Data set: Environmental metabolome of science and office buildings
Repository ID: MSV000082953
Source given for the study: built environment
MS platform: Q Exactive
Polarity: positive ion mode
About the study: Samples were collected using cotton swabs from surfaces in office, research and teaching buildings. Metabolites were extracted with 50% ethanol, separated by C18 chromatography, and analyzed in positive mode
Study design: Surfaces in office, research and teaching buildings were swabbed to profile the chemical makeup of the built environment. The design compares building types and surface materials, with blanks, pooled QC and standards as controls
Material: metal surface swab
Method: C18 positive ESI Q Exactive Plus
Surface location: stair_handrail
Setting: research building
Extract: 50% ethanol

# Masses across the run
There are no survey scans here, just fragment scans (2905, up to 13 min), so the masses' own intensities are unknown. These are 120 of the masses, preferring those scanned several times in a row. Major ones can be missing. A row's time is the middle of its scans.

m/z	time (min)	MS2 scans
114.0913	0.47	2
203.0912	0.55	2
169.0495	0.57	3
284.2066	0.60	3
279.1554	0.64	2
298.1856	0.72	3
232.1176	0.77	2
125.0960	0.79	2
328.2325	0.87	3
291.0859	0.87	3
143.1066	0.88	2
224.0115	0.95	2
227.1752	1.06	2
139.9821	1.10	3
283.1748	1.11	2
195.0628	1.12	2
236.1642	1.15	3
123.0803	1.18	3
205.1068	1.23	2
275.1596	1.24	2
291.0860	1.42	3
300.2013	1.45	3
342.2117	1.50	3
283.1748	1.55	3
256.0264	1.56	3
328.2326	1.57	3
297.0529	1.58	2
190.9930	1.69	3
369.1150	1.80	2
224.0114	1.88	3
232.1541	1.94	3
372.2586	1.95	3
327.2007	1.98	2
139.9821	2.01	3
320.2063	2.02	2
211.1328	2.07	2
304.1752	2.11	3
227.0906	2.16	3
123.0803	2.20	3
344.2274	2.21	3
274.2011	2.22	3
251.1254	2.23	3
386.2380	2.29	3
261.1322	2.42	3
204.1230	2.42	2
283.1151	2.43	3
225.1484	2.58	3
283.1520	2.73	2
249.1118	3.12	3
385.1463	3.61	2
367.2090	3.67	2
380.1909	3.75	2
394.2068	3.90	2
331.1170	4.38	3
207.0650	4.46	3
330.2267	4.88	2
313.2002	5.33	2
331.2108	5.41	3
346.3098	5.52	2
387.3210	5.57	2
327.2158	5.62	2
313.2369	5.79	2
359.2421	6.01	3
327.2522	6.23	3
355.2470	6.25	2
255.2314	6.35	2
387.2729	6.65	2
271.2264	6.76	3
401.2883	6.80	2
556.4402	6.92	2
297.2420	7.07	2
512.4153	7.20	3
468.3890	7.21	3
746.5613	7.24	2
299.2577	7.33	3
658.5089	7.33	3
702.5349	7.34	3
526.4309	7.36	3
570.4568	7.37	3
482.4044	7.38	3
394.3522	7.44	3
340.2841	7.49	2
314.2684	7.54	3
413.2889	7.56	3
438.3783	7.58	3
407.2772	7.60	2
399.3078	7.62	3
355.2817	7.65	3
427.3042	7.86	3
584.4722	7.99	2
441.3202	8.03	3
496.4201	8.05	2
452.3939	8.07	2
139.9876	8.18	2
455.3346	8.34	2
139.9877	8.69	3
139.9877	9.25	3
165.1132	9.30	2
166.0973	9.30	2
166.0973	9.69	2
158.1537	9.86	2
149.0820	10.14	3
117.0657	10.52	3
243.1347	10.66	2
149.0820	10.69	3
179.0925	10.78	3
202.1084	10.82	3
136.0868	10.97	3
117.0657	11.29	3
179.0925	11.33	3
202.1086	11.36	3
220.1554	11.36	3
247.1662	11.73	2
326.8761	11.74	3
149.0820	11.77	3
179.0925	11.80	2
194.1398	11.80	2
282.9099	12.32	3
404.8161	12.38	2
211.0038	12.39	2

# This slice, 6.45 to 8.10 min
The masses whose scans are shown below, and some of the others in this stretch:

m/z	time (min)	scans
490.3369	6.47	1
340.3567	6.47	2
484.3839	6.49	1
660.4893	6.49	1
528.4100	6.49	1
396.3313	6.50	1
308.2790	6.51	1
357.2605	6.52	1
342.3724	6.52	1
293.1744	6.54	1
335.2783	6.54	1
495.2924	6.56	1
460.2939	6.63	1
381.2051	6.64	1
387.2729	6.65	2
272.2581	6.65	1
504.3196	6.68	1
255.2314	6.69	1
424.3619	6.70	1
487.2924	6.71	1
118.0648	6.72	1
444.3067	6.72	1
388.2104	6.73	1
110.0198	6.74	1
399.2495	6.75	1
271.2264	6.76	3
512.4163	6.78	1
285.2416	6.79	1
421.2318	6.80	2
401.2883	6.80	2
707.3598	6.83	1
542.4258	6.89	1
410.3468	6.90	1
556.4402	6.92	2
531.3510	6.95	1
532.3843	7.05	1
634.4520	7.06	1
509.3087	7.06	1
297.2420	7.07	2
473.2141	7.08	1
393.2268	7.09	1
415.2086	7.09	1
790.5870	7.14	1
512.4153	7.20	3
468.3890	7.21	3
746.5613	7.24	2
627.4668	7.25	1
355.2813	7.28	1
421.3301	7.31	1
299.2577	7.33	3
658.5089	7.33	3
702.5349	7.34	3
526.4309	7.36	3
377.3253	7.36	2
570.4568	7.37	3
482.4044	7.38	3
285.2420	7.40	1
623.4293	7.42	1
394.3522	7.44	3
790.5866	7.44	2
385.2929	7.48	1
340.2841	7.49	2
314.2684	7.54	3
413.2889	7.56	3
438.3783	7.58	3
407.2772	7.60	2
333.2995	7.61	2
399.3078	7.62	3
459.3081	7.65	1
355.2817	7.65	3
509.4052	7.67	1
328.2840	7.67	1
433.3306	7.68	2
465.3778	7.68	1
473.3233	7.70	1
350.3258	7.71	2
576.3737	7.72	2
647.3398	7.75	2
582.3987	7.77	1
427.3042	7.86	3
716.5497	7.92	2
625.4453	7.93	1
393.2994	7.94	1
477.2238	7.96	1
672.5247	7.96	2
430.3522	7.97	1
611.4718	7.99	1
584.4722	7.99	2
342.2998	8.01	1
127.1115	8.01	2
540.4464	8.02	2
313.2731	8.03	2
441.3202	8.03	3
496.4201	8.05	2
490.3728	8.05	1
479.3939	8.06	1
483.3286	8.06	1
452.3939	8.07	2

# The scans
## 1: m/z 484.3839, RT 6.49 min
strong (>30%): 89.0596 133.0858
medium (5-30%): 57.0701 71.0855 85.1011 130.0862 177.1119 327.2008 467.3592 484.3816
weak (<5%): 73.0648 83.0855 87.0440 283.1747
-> [M+NH4]+ of C24H50O8; a weak lead is CCCCCCCCCCOCCOCCOCCOCCOCCOCCOCCO or something close to it. Estimated probability 0.67.
Fragment ions:
  484.3816 C24H54NO8+ precursor
  327.2008 C14H31O8+ (C10H23N lost)
  177.1119 C8H17O4+
  133.0858 C6H13O3+
  89.0596 C4H9O2+
  87.0440 C4H7O2+
  85.1011 C6H13+
  71.0855 C5H11+
  57.0701 C4H9+

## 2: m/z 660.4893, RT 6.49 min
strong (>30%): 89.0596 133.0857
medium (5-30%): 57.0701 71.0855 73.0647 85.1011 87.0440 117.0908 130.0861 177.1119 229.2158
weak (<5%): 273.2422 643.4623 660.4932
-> [M+NH4]+ of C32H66O12; a weak lead is CCCCCCCCCCOCCOCCOCCOCCOCCOCCOCCOCCOCCOCCOCCO or something close to it. Estimated probability 0.60.
Fragment ions:
  660.4932 C32H70NO12+ precursor
  643.4623 C32H67O12+ (NH3 lost)
  273.2422 C16H33O3+
  229.2158 C14H29O2+
  177.1119 C8H17O4+
  133.0857 C6H13O3+
  117.0908 C6H13O2+
  89.0596 C4H9O2+
  87.0440 C4H7O2+
  85.1011 C6H13+
  73.0647 C4H9O+
  71.0855 C5H11+
  57.0701 C4H9+

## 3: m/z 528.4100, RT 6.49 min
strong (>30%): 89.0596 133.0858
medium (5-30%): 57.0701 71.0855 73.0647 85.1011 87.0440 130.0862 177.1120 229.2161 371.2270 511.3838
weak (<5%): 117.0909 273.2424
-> Likely CCCCCCCCCCOCCOCCOCCOCCOCCOCCOCCOCCO or a close isomer (C26H54O9, [M+NH4]+). Estimated probability 0.71.
Fragment ions:
  511.3838 C26H55O9+ (NH3 lost)
  371.2270 C16H35O9+ (C10H23N lost)
  273.2424 C16H33O3+
  229.2161 C14H29O2+
  177.1120 C8H17O4+
  133.0858 C6H13O3+
  117.0909 C6H13O2+
  89.0596 C4H9O2+
  87.0440 C4H7O2+
  85.1011 C6H13+
  73.0647 C4H9O+
  71.0855 C5H11+
  57.0701 C4H9+

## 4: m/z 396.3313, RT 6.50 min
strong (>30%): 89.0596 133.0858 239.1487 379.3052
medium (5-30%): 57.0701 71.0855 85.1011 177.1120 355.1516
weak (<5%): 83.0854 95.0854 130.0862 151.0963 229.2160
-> [M+NH4]+ of C20H42O6; a weak lead is 2-[2-[2-[2-(2-decoxyethoxy)ethoxy]ethoxy]ethoxy]ethanol, CCCCCCCCCCOCCOCCOCCOCCOCCO or something close to it. Estimated probability 0.52. Likely class: Organooxygen compounds.
Fragment ions:
  379.3052 C20H43O6+ (NH3 lost)
  239.1487 C10H23O6+ (C10H23N lost)
  177.1120 C8H17O4+
  151.0963 C6H15O4+
  133.0858 C6H13O3+
  95.0854 C7H11+
  89.0596 C4H9O2+
  85.1011 C6H13+
  83.0854 C6H11+
  71.0855 C5H11+
  57.0701 C4H9+

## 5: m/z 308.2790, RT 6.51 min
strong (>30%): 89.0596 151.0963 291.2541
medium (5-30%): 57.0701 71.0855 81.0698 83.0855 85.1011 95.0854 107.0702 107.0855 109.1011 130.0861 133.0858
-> [M+NH4]+ of C16H34O4; a weak lead is 2-[2-(2-decoxyethoxy)ethoxy]ethanol, CCCCCCCCCCOCCOCCOCCO or something close to it. Estimated probability 0.52.
Fragment ions:
  151.0963 C6H15O4+ (C10H23N lost)
  109.1011 C8H13+
  107.0855 C8H11+
  107.0702 C4H11O3+
  95.0854 C7H11+
  85.1011 C6H13+
  83.0855 C6H11+
  81.0698 C6H9+
  71.0855 C5H11+
  57.0701 C4H9+

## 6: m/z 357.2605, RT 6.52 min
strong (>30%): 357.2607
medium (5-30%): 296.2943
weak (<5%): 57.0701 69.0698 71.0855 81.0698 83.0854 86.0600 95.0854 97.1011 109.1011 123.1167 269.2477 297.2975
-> Best ion formula, uncertain: C18H38NaO5+.

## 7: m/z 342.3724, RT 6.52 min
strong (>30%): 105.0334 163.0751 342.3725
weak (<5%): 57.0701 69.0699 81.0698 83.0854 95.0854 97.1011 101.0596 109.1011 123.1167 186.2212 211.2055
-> C22H48NO+; most likely C22H48NO as [M]+. No structure assigned.

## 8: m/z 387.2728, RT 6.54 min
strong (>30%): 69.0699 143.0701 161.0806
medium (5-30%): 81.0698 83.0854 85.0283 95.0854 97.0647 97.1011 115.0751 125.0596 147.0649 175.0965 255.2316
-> C21H39O6+; most likely C21H38O6 as [M+H]+. No structure assigned. This scan alone may not settle the call. Estimated probability 0.72.
Fragment ions:
  255.2316 C16H31O2+ (C5H8O4 lost)
  175.0965 C8H15O4+
  161.0806 C7H13O4+
  147.0649 C6H11O4+
  143.0701 C7H11O3+
  125.0596 C7H9O2+
  115.0751 C6H11O2+
  97.1011 C7H13+
  97.0647 C6H9O+
  95.0854 C7H11+
  85.0283 C4H5O2+
  83.0854 C6H11+
  81.0698 C6H9+
  69.0699 C5H9+

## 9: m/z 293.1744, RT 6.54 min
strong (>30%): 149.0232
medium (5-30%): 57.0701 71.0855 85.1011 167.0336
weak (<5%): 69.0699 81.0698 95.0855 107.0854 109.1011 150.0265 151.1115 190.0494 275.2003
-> C17H25O4+; most likely C17H24O4 as [M+H]+. No structure assigned. Estimated probability 0.98.
Fragment ions:
  167.0336 C8H7O4+ (C9H18 lost)
  149.0232 C8H5O3+ (C9H20O lost)
  85.1011 C6H13+
  71.0855 C5H11+
  57.0701 C4H9+
Possible structures for C17H24O4 [M+H]+ (probability):
  monoisononyl phthalate, CC(C)CCCCCCOC(=O)c1ccccc1C(=O)O 18%
  2-nonoxycarbonylbenzoic acid, CCCCCCCCCOC(=O)c1ccccc1C(=O)O 17%
  not listed 65%

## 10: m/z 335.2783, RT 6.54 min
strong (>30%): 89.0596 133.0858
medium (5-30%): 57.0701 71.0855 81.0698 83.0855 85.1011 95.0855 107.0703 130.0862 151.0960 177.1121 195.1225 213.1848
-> [M+H]+ of C18H38O5; a weak lead is 2-[2-[2-(2-decoxyethoxy)ethoxy]ethoxy]ethanol, CCCCCCCCCCOCCOCCOCCOCCO or something close to it. Estimated probability 0.67.
Fragment ions:
  195.1225 C8H19O5+ (C10H20 lost)
  151.0960 C6H15O4+ (C12H24O lost)
  107.0703 C4H11O3+
  95.0855 C7H11+
  85.1011 C6H13+
  83.0855 C6H11+
  81.0698 C6H9+
  71.0855 C5H11+
  57.0701 C4H9+

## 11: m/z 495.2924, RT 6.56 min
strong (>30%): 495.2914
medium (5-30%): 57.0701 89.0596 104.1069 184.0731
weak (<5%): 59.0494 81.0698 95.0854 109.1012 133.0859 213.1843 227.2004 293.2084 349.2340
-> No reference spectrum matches. No formula scored well. Precursor loses C6H10O4 to 349.2340. Fragments with one fitting formula: 133.0859 C6H13O3+, 109.1012 C8H13+, 104.1069 C5H14NO+, 95.0854 C7H11+, 89.0596 C4H9O2+, 81.0698 C6H9+, 59.0494 C3H7O+, 57.0701 C4H9+.

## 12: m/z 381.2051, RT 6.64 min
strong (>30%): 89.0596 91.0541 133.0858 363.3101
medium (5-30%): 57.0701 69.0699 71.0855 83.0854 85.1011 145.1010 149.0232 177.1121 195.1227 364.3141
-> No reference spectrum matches. Candidate ion formulas, none certain: C16H33N2O6S+, score 0.09. Fragments with one fitting formula: 145.1010 C11H13+, 133.0858 C6H13O3+, 91.0541 C7H7+, 89.0596 C4H9O2+, 85.1011 C6H13+, 83.0854 C6H11+, 71.0855 C5H11+, 69.0699 C5H9+, 57.0701 C4H9+.

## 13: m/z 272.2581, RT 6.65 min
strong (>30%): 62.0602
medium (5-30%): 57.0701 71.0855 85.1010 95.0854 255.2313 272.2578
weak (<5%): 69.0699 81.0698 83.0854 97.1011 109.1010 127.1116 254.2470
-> NAE 14:0, C16H33NO2, [M+H]+; N-acylethanolamine by its class-specific fragments. The spectrum gives chain length, not branching or attachment site.
Fragment ions:
  272.2578 C16H34NO2+ precursor
  255.2313 C16H31O2+ (NH3 lost)
  109.1010 C8H13+
  95.0854 C7H11+
  85.1010 C6H13+ (C10H21NO2 lost)
  81.0698 C6H9+
  71.0855 C5H11+
  69.0699 C5H9+
  62.0602 C2H8NO+
  57.0701 C4H9+

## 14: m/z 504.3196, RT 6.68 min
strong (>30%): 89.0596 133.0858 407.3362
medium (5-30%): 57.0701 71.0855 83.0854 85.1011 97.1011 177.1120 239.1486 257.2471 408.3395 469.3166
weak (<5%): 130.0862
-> Likely C12-alkyl-5-ethoxy-sulfate, CCCCCCCCCCCCOCCOCCOCCOCCOCCOS(=O)(=O)O or a close isomer (C22H46O9S, [M+NH4]+). Estimated probability 0.72.
Fragment ions:
  407.3362 C22H47O6+ (H3NO3S lost)
  257.2471 C16H33O2+
  239.1486 C10H23O6+
  177.1120 C8H17O4+
  133.0858 C6H13O3+
  97.1011 C7H13+
  89.0596 C4H9O2+
  85.1011 C6H13+
  83.0854 C6H11+
  71.0855 C5H11+
  57.0701 C4H9+

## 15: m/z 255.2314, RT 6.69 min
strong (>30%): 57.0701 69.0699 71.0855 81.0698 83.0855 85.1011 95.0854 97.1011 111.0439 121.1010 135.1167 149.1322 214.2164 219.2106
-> Appears at about the same time as scan 13, and together they fit one molecule, C16H33NO2, as [M+H]+ there and [M+H-NH3]+ here. So this ion is probably C16H31O2+.
Fragment ions:
  219.2106 C16H27+ (2 H2O lost)
  135.1167 C10H15+
  121.1010 C9H13+
  97.1011 C7H13+ (C9H18O2 lost)
  95.0854 C7H11+ (C9H20O2 lost)
  85.1011 C6H13+ (C10H18O2 lost)
  83.0855 C6H11+ (C10H20O2 lost)
  81.0698 C6H9+ (C10H22O2 lost)
  71.0855 C5H11+ (C11H20O2 lost)
  69.0699 C5H9+ (C11H22O2 lost)
  57.0701 C4H9+ (C12H22O2 lost)

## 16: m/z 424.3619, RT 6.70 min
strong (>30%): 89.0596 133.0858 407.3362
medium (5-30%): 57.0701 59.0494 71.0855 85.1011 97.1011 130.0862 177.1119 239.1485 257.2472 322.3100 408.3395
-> [M+NH4]+ of C22H46O6; a weak lead is Laureth-5, CCCCCCCCCCCCOCCOCCOCCOCCOCCO or something close to it. Estimated probability 0.68. Likely class: Organooxygen compounds.
Fragment ions:
  407.3362 C22H47O6+ (NH3 lost)
  322.3100 C21H40NO+
  239.1485 C10H23O6+ (C12H27N lost)
  97.1011 C7H13+
  85.1011 C6H13+
  71.0855 C5H11+
  59.0494 C3H7O+
  57.0701 C4H9+

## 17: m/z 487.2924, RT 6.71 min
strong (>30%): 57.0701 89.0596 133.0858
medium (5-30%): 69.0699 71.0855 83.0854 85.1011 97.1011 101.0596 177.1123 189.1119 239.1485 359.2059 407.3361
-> Appears at about the same time as scan 14, and the two masses fit one molecule, C22H46O9S, as [M+NH4]+ there and [M+H]+ here. So this ion is probably C22H47O9S+.
Fragment ions:
  407.3361 C22H47O6+ (SO3 lost)
  239.1485 C10H23O6+
  189.1119 C9H17O4+
  177.1123 C8H17O4+
  133.0858 C6H13O3+
  101.0596 C5H9O2+
  97.1011 C7H13+
  89.0596 C4H9O2+
  85.1011 C6H13+
  83.0854 C6H11+
  71.0855 C5H11+
  69.0699 C5H9+
  57.0701 C4H9+
Possible structures for C22H46O9S [M+H]+ (probability):
  C12-alkyl-5-ethoxy-sulfate, CCCCCCCCCCCCOCCOCCOCCOCCOCCOS(=O)(=O)O 38%
  not listed 62%

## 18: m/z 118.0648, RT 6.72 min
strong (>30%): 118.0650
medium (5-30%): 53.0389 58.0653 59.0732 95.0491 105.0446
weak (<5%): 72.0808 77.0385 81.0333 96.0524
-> Best ion formula, uncertain: C8H8N+.

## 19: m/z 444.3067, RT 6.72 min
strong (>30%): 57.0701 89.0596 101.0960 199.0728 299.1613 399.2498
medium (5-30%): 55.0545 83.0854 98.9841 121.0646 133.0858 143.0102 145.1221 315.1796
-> C20H47NO7P+; most likely C20H43O7P as [M+NH4]+. No structure assigned. Estimated probability 0.84.
Fragment ions:
  399.2498 C18H40O7P+ (C2H7N lost)
  299.1613 C12H28O6P+ (C8H19NO lost)
  199.0728 C6H16O5P+
  145.1221 C8H17O2+
  143.0102 C2H8O5P+
  133.0858 C6H13O3+
  121.0646 C8H9O+
  101.0960 C6H13O+
  98.9841 H4O4P+
  89.0596 C4H9O2+
  83.0854 C6H11+
  57.0701 C4H9+
  55.0545 C4H7+

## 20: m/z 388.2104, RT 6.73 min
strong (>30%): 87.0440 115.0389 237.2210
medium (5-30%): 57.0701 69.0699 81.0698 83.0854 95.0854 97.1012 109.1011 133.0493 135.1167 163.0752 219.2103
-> Ion formula C22H30NO5+; adduct and structure open. This scan alone may not settle the call. Estimated probability 0.93.
Fragment ions:
  219.2103 C16H27+ (C6H3NO5 lost)
  163.0752 C10H11O2+
  135.1167 C10H15+
  133.0493 C5H9O4+
  115.0389 C5H7O3+
  109.1011 C8H13+
  97.1012 C7H13+
  95.0854 C7H11+
  87.0440 C4H7O2+
  83.0854 C6H11+
  81.0698 C6H9+
  69.0699 C5H9+
  57.0701 C4H9+

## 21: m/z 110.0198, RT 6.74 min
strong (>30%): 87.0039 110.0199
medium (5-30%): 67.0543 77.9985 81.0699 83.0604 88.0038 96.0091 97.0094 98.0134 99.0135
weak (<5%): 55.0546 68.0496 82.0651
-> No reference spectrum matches. No formula scored well.

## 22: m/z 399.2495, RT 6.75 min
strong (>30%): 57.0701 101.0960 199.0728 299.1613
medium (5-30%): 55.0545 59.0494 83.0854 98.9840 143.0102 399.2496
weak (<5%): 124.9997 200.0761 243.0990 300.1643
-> [M+H]+ of C18H39O7P, probably Tri(butoxyethyl)phosphate, CCCCOCCOP(=O)(OCCOCCCC)OCCOCCCC. Estimated probability 0.80. Likely class: Organic phosphoric acids and derivatives.
Fragment ions:
  399.2496 C18H40O7P+ precursor
  299.1613 C12H28O6P+ (piece *OP(=O)(OCCOCCCC)OCCOCCCC)
  199.0728 C6H16O5P+
  143.0102 C2H8O5P+
  124.9997 C2H6O4P+
  101.0960 C6H13O+ (piece *CCOCCCC)
  98.9840 H4O4P+
  83.0854 C6H11+
  59.0494 C3H7O+
  57.0701 C4H9+ (piece *CCCC)
  55.0545 C4H7+
Possible structures for C18H39O7P [M+H]+ (probability):
  Tri(butoxyethyl)phosphate, CCCCOCCOP(=O)(OCCOCCCC)OCCOCCCC 80%
  not listed 20%

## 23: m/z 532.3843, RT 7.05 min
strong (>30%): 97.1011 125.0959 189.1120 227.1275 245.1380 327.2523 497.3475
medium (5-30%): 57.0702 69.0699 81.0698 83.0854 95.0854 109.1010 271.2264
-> Best ion formula, uncertain: C28H54NO8+.
Fragment ions:
  497.3475 C28H49O7+ (H2O + NH3 lost)
  327.2523 C19H35O4+
  271.2264 C16H31O3+
  245.1380 C12H21O5+
  227.1275 C12H19O4+
  189.1120 C9H17O4+
  125.0959 C8H13O+
  109.1010 C8H13+
  97.1011 C7H13+
  95.0854 C7H11+
  83.0854 C6H11+
  81.0698 C6H9+
  69.0699 C5H9+
  57.0702 C4H9+

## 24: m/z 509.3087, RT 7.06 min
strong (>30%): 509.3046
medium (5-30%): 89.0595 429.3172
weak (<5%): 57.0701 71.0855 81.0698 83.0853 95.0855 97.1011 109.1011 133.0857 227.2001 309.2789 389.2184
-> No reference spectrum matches. No formula scored well. Fragments with one fitting formula: 133.0857 C6H13O3+, 109.1011 C8H13+, 97.1011 C7H13+, 95.0855 C7H11+, 89.0595 C4H9O2+, 83.0853 C6H11+, 81.0698 C6H9+, 71.0855 C5H11+, 57.0701 C4H9+.

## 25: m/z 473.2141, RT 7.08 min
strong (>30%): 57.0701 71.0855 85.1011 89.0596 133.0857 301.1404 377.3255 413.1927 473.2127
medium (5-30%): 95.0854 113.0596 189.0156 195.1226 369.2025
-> Best ion formula, uncertain: C24H34NaO8+. Estimated probability 0.70.
Fragment ions:
  473.2127 C24H34NaO8+ precursor
  413.1927 C22H30NaO6+ (C2H4O2 lost)
  369.2025 C21H30NaO4+ (C3H4O4 lost)
  301.1404 C16H22NaO4+ (C8H12O4 lost)
  195.1226 C8H19O5+
  189.0156 C8H6NaO4+
  133.0857 C6H13O3+
  113.0596 C6H9O2+
  95.0854 C7H11+
  89.0596 C4H9O2+
  85.1011 C6H13+
  71.0855 C5H11+
  57.0701 C4H9+

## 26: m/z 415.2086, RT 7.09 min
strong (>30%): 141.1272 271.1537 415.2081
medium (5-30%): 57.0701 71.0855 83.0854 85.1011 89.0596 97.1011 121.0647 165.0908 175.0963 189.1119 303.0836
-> Best ion formula, uncertain: C22H32NaO6+. This scan alone may not settle the call. Estimated probability 0.85.
Fragment ions:
  415.2081 C22H32NaO6+ precursor
  303.0836 C14H16NaO6+ (C8H16 lost)
  271.1537 C14H23O5+ (C8H9NaO lost)
  189.1119 C9H17O4+
  175.0963 C8H15O4+
  165.0908 C10H13O2+
  141.1272 C9H17O+
  121.0647 C8H9O+
  97.1011 C7H13+
  85.1011 C6H13+
  83.0854 C6H11+
  71.0855 C5H11+
  57.0701 C4H9+

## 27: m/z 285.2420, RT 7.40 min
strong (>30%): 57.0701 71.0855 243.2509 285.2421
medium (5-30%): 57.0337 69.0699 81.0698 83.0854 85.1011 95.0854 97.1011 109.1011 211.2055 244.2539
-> A weak lead: MG 14:0, C17H34O4, [M+H-H2O]+. Estimated probability 0.64.
Fragment ions:
  285.2421 C17H33O3+ precursor
  211.2055 C14H27O+ (C3H6O2 lost)
  109.1011 C8H13+ (C9H20O3 lost)
  97.1011 C7H13+ (C10H20O3 lost)
  95.0854 C7H11+ (C10H22O3 lost)
  85.1011 C6H13+
  83.0854 C6H11+
  81.0698 C6H9+
  71.0855 C5H11+
  69.0699 C5H9+
  57.0701 C4H9+
  57.0337 C3H5O+

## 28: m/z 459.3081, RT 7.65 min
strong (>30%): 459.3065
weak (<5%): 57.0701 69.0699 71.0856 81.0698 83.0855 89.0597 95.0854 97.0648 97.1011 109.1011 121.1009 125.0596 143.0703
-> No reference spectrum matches. No formula scored well. Fragments with one fitting formula: 143.0703 C7H11O3+, 125.0596 C7H9O2+, 121.1009 C9H13+, 109.1011 C8H13+, 97.1011 C7H13+, 97.0648 C6H9O+, 95.0854 C7H11+, 89.0597 C4H9O2+, 83.0855 C6H11+, 81.0698 C6H9+, 71.0856 C5H11+, 69.0699 C5H9+, 57.0701 C4H9+.

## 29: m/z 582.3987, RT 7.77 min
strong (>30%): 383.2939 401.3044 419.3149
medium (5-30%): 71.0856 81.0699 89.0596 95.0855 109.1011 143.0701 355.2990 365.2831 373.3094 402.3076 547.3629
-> C32H56NO8+; most likely C32H52O8 as [M+NH4]+. No structure assigned. Estimated probability 0.85.
Fragment ions:
  547.3629 C32H51O7+ (H2O + NH3 lost)
  419.3149 C26H43O4+ (C6H13NO4 lost)
  401.3044 C26H41O3+ (C6H15NO5 lost)
  373.3094 C25H41O2+
  355.2990 C25H39O+
  143.0701 C7H11O3+
  109.1011 C8H13+
  95.0855 C7H11+
  81.0699 C6H9+
  71.0856 C5H11+

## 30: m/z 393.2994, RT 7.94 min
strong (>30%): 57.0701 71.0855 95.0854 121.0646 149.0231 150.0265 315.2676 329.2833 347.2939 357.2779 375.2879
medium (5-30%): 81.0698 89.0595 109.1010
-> Ion formula C24H41O4+; adduct and structure open. Estimated probability 0.99.
Fragment ions:
  375.2879 C24H39O3+ (H2O lost)
  357.2779 C24H37O2+ (2 H2O lost)
  347.2939 C23H39O2+ (CH2O2 lost)
  329.2833 C23H37O+ (CH2O2 + H2O lost)
  315.2676 C22H35O+ (C2H6O3 lost)
  149.0231 C8H5O3+
  121.0646 C8H9O+
  109.1010 C8H13+
  95.0854 C7H11+
  81.0698 C6H9+
  71.0855 C5H11+
  57.0701 C4H9+
Possible structures for C24H40O4 [M+H]+ (probability):
  1,2-dioctylcyclohexa-3,5-diene-1,2-dicarboxylic acid, CCCCCCCCC1(C(=O)O)C=CC=CC1(CCCCCCCC)C(=O)O 7%
  CCCCC(CC)CC1(C(=O)O)C=CC=CC1(CC(CC)CCCC)C(=O)O 5%
  CC(C)CCCCCC1(C(=O)O)C=CC=CC1(CCCCCC(C)C)C(=O)O 5%
  not listed 83%

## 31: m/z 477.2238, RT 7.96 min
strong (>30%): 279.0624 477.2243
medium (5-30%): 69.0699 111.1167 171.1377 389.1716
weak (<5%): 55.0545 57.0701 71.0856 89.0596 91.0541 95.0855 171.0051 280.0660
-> C27H34NaO6+; most likely C27H34O6 as [M+Na]+. No structure assigned. Estimated probability 0.94.
Fragment ions:
  477.2243 C27H34NaO6+ precursor
  389.1716 C23H26NaO4+ (C4H8O2 lost)
  279.0624 C15H12NaO4+ (C12H22O2 lost)
  171.1377 C10H19O2+
  111.1167 C8H15+
  95.0855 C7H11+
  91.0541 C7H7+
  69.0699 C5H9+
  57.0701 C4H9+
Possible structures for C27H34O6 [M+Na]+ (probability):
  CC(C)C(=O)OCC(C)(C)C(OC(=O)c1ccccc1C(=O)OCc1ccccc1)C(C)C 52%
  CCCC(=O)OCC(C)(C)C(OC(=O)c1ccccc1C(=O)OCc1ccccc1)C(C)C 6%
  not listed 42%

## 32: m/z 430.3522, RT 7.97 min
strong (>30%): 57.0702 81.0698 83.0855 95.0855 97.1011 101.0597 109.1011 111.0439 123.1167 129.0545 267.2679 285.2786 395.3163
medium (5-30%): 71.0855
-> Ion formula C24H48NO5+; adduct and structure open. Estimated probability 0.97.
Fragment ions:
  395.3163 C24H43O4+ (H2O + NH3 lost)
  285.2786 C18H37O2+ (C6H11NO3 lost)
  267.2679 C18H35O+ (C6H13NO4 lost)
  129.0545 C6H9O3+
  123.1167 C9H15+
  111.0439 C6H7O2+
  109.1011 C8H13+
  101.0597 C5H9O2+
  97.1011 C7H13+
  95.0855 C7H11+
  83.0855 C6H11+
  81.0698 C6H9+
  71.0855 C5H11+
  57.0702 C4H9+

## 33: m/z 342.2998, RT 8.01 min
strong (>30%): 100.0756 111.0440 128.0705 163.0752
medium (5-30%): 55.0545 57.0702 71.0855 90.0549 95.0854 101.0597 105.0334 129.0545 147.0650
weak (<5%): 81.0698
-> Ion formula C20H40NO3+; adduct and structure open. Estimated probability 0.94. Likely class: Fatty Acyls.
Fragment ions:
  129.0545 C6H9O3+
  128.0705 C6H10NO2+
  111.0440 C6H7O2+
  105.0334 C7H5O+
  101.0597 C5H9O2+
  100.0756 C5H10NO+
  95.0854 C7H11+
  90.0549 C3H8NO2+
  81.0698 C6H9+
  71.0855 C5H11+
  57.0702 C4H9+
  55.0545 C4H7+

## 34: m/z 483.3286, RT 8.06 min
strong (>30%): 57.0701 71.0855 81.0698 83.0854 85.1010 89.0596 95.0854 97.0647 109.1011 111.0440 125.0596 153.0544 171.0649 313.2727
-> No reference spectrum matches. Candidate ion formulas, none certain: C25H48NaO7+, score 0.26. Fragments with one fitting formula: 171.0649 C8H11O4+, 153.0544 C8H9O3+, 125.0596 C7H9O2+, 111.0440 C6H7O2+, 109.1011 C8H13+, 97.0647 C6H9O+, 95.0854 C7H11+, 89.0596 C4H9O2+, 85.1010 C6H13+, 83.0854 C6H11+, 81.0698 C6H9+, 71.0855 C5H11+, 57.0701 C4H9+.

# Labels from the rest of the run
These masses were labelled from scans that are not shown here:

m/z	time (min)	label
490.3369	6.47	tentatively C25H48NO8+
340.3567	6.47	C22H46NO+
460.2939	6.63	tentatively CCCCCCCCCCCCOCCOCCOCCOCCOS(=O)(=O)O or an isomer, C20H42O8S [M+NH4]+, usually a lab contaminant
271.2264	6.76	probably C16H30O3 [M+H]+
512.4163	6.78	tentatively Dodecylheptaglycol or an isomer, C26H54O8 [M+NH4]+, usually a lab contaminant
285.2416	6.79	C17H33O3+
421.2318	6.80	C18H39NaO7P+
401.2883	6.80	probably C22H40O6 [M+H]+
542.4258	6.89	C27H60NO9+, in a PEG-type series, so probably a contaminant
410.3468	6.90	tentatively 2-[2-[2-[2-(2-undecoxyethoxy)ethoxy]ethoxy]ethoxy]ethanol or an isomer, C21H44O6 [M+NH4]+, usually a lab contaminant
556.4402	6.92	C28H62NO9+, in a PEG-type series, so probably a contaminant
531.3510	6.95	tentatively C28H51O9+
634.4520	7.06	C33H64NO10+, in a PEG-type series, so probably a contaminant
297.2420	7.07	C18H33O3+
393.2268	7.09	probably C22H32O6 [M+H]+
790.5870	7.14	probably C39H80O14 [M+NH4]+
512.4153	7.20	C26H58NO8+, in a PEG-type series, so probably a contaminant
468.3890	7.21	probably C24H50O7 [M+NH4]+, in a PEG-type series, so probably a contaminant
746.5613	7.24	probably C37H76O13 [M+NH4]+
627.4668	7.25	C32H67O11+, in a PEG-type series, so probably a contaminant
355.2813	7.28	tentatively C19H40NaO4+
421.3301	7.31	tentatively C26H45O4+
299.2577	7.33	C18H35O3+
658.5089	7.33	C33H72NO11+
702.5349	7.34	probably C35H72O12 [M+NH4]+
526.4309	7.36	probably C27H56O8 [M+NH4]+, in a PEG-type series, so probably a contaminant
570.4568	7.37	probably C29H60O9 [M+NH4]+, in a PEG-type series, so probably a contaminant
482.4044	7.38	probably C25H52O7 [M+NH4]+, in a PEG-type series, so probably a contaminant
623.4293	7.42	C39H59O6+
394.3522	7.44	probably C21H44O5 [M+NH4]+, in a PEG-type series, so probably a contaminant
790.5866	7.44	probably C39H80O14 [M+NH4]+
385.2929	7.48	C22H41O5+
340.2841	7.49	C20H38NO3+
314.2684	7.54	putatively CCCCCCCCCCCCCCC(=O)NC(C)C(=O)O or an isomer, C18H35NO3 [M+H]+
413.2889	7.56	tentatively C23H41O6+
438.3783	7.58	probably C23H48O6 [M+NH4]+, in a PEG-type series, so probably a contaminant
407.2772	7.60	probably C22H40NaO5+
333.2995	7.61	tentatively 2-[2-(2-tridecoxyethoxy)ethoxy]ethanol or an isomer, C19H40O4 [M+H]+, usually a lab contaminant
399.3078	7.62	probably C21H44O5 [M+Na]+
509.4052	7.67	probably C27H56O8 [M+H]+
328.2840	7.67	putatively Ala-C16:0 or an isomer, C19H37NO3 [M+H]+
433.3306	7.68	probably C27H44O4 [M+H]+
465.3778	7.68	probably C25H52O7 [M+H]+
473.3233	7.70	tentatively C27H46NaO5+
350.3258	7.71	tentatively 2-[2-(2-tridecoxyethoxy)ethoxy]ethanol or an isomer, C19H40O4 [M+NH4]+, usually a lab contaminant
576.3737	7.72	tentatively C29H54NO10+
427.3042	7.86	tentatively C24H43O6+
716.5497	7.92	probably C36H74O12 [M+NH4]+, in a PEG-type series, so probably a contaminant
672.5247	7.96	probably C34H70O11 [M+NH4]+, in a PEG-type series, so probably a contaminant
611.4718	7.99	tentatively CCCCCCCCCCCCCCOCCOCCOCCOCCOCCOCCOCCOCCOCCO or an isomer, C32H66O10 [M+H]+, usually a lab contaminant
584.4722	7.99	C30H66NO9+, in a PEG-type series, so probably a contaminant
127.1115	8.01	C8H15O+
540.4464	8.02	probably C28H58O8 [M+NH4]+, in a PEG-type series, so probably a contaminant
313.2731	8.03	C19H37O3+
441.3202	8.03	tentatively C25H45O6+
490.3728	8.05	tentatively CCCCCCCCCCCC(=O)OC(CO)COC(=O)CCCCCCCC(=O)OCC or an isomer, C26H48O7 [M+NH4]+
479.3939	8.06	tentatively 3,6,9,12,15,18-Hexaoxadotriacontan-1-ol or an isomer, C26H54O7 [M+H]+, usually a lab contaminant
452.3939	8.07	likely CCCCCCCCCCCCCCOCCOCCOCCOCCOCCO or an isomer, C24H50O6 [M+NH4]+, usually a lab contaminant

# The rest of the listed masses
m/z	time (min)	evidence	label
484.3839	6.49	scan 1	tentatively CCCCCCCCCCOCCOCCOCCOCCOCCOCCOCCO or an isomer, C24H50O8 [M+NH4]+, usually a lab contaminant
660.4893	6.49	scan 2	tentatively CCCCCCCCCCOCCOCCOCCOCCOCCOCCOCCOCCOCCOCCOCCO or an isomer, C32H66O12 [M+NH4]+, usually a lab contaminant
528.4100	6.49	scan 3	likely CCCCCCCCCCOCCOCCOCCOCCOCCOCCOCCOCCO or an isomer, C26H54O9 [M+NH4]+, usually a lab contaminant
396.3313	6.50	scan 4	tentatively 2-[2-[2-[2-(2-decoxyethoxy)ethoxy]ethoxy]ethoxy]ethanol or an isomer, C20H42O6 [M+NH4]+, usually a lab contaminant
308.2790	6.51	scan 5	tentatively 2-[2-(2-decoxyethoxy)ethoxy]ethanol or an isomer, C16H34O4 [M+NH4]+, usually a lab contaminant
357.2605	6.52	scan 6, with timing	probably [M+Na]+ of the molecule that gives 335.2783 (C18H38O5), usually a lab contaminant
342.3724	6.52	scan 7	probably C22H48NO [M]+
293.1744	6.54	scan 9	probably C17H24O4 [M+H]+
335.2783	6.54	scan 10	tentatively 2-[2-[2-(2-decoxyethoxy)ethoxy]ethoxy]ethanol or an isomer, C18H38O5 [M+H]+, usually a lab contaminant
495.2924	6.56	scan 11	no label
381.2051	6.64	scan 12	no label
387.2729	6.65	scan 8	probably C21H38O6 [M+H]+
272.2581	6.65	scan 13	NAE 14:0, C16H33NO2 [M+H]+
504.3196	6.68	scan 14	likely C12-alkyl-5-ethoxy-sulfate or an isomer, C22H46O9S [M+NH4]+, usually a lab contaminant
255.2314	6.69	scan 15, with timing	probably [M+H-NH3]+ of the molecule that gives 272.2581 (NAE 14:0)
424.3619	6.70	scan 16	tentatively Laureth-5 or an isomer, C22H46O6 [M+NH4]+, usually a lab contaminant
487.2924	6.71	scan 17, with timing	probably [M+H]+ of the molecule that gives 504.3196 (likely C12-alkyl-5-ethoxy-sulfate or an isomer), usually a lab contaminant
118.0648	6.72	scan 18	tentatively C8H8N+
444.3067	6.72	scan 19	probably C20H43O7P [M+NH4]+
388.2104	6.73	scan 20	probably C22H30NO5+
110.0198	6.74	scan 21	no label
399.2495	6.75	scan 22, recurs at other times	likely Tri(butoxyethyl)phosphate, C18H39O7P [M+H]+, usually a lab contaminant (perhaps background, or a peak's tail)
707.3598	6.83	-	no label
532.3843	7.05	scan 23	tentatively C28H54NO8+
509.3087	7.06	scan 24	no label
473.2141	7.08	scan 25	tentatively C24H34NaO8+
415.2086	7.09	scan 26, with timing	probably [M+Na]+ of the molecule that gives 393.2268 (C22H32O6)
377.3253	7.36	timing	probably [M+H]+ of the molecule that gives 394.3522 (C21H44O5), in a PEG-type series, so probably a contaminant
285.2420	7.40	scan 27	tentatively MG 14:0, C17H34O4 [M+H-H2O]+
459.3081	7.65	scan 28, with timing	probably [M+K]+ of the molecule that gives 438.3783 (C23H48O6), in a PEG-type series, so probably a contaminant
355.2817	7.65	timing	probably [M+Na]+ of the molecule that gives 333.2995 (tentatively 2-[2-(2-tridecoxyethoxy)ethoxy]ethanol or an isomer), usually a lab contaminant
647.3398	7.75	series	likely an ethoxylated polymer, in a series 44.026 Da apart in neutral mass
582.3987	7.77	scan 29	probably C32H52O8 [M+NH4]+
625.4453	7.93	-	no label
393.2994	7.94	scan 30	C24H41O4+
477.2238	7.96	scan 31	probably C27H34O6 [M+Na]+
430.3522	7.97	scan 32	C24H48NO5+
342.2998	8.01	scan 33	C20H40NO3+
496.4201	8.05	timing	probably [M+NH4]+ of the molecule that gives 479.3939 (tentatively 3,6,9,12,15,18-Hexaoxadotriacontan-1-ol or an isomer), usually a lab contaminant
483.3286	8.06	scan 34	no label

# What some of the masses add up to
- At 6.54 min, 2 masses probably come from one molecule, tentatively 2-[2-[2-(2-decoxyethoxy)ethoxy]ethoxy]ethanol or an isomer (C18H38O5), usually a lab contaminant: 335.2783 [M+H]+ and 357.2605 [M+Na]+.
- At 6.65 min, 2 masses probably come from one molecule, NAE 14:0 (C16H33NO2): 272.2581 [M+H]+ and 255.2314 [M+H-NH3]+.
- At 6.68 min, 2 masses probably come from one molecule, likely C12-alkyl-5-ethoxy-sulfate or an isomer (C22H46O9S), usually a lab contaminant: 504.3196 [M+NH4]+ and 487.2924 [M+H]+.
- At 7.09 min, 2 masses probably come from one molecule, C22H32O6: 393.2268 [M+H]+ and 415.2086 [M+Na]+.
- At 7.44 min, 2 masses probably come from one molecule, C21H44O5, in a PEG-type series, so probably a contaminant: 394.3522 [M+NH4]+ and 377.3253 [M+H]+.
- At 7.58 min, 2 masses probably come from one molecule, C23H48O6, in a PEG-type series, so probably a contaminant: 438.3783 [M+NH4]+ and 459.3081 [M+K]+.
- At 7.61 min, 2 masses probably come from one molecule, tentatively 2-[2-(2-tridecoxyethoxy)ethoxy]ethanol or an isomer (C19H40O4), usually a lab contaminant: 333.2995 [M+H]+ and 355.2817 [M+Na]+.
- At 8.06 min, 2 masses probably come from one molecule, tentatively 3,6,9,12,15,18-Hexaoxadotriacontan-1-ol or an isomer (C26H54O7), usually a lab contaminant: 479.3939 [M+H]+ and 496.4201 [M+NH4]+.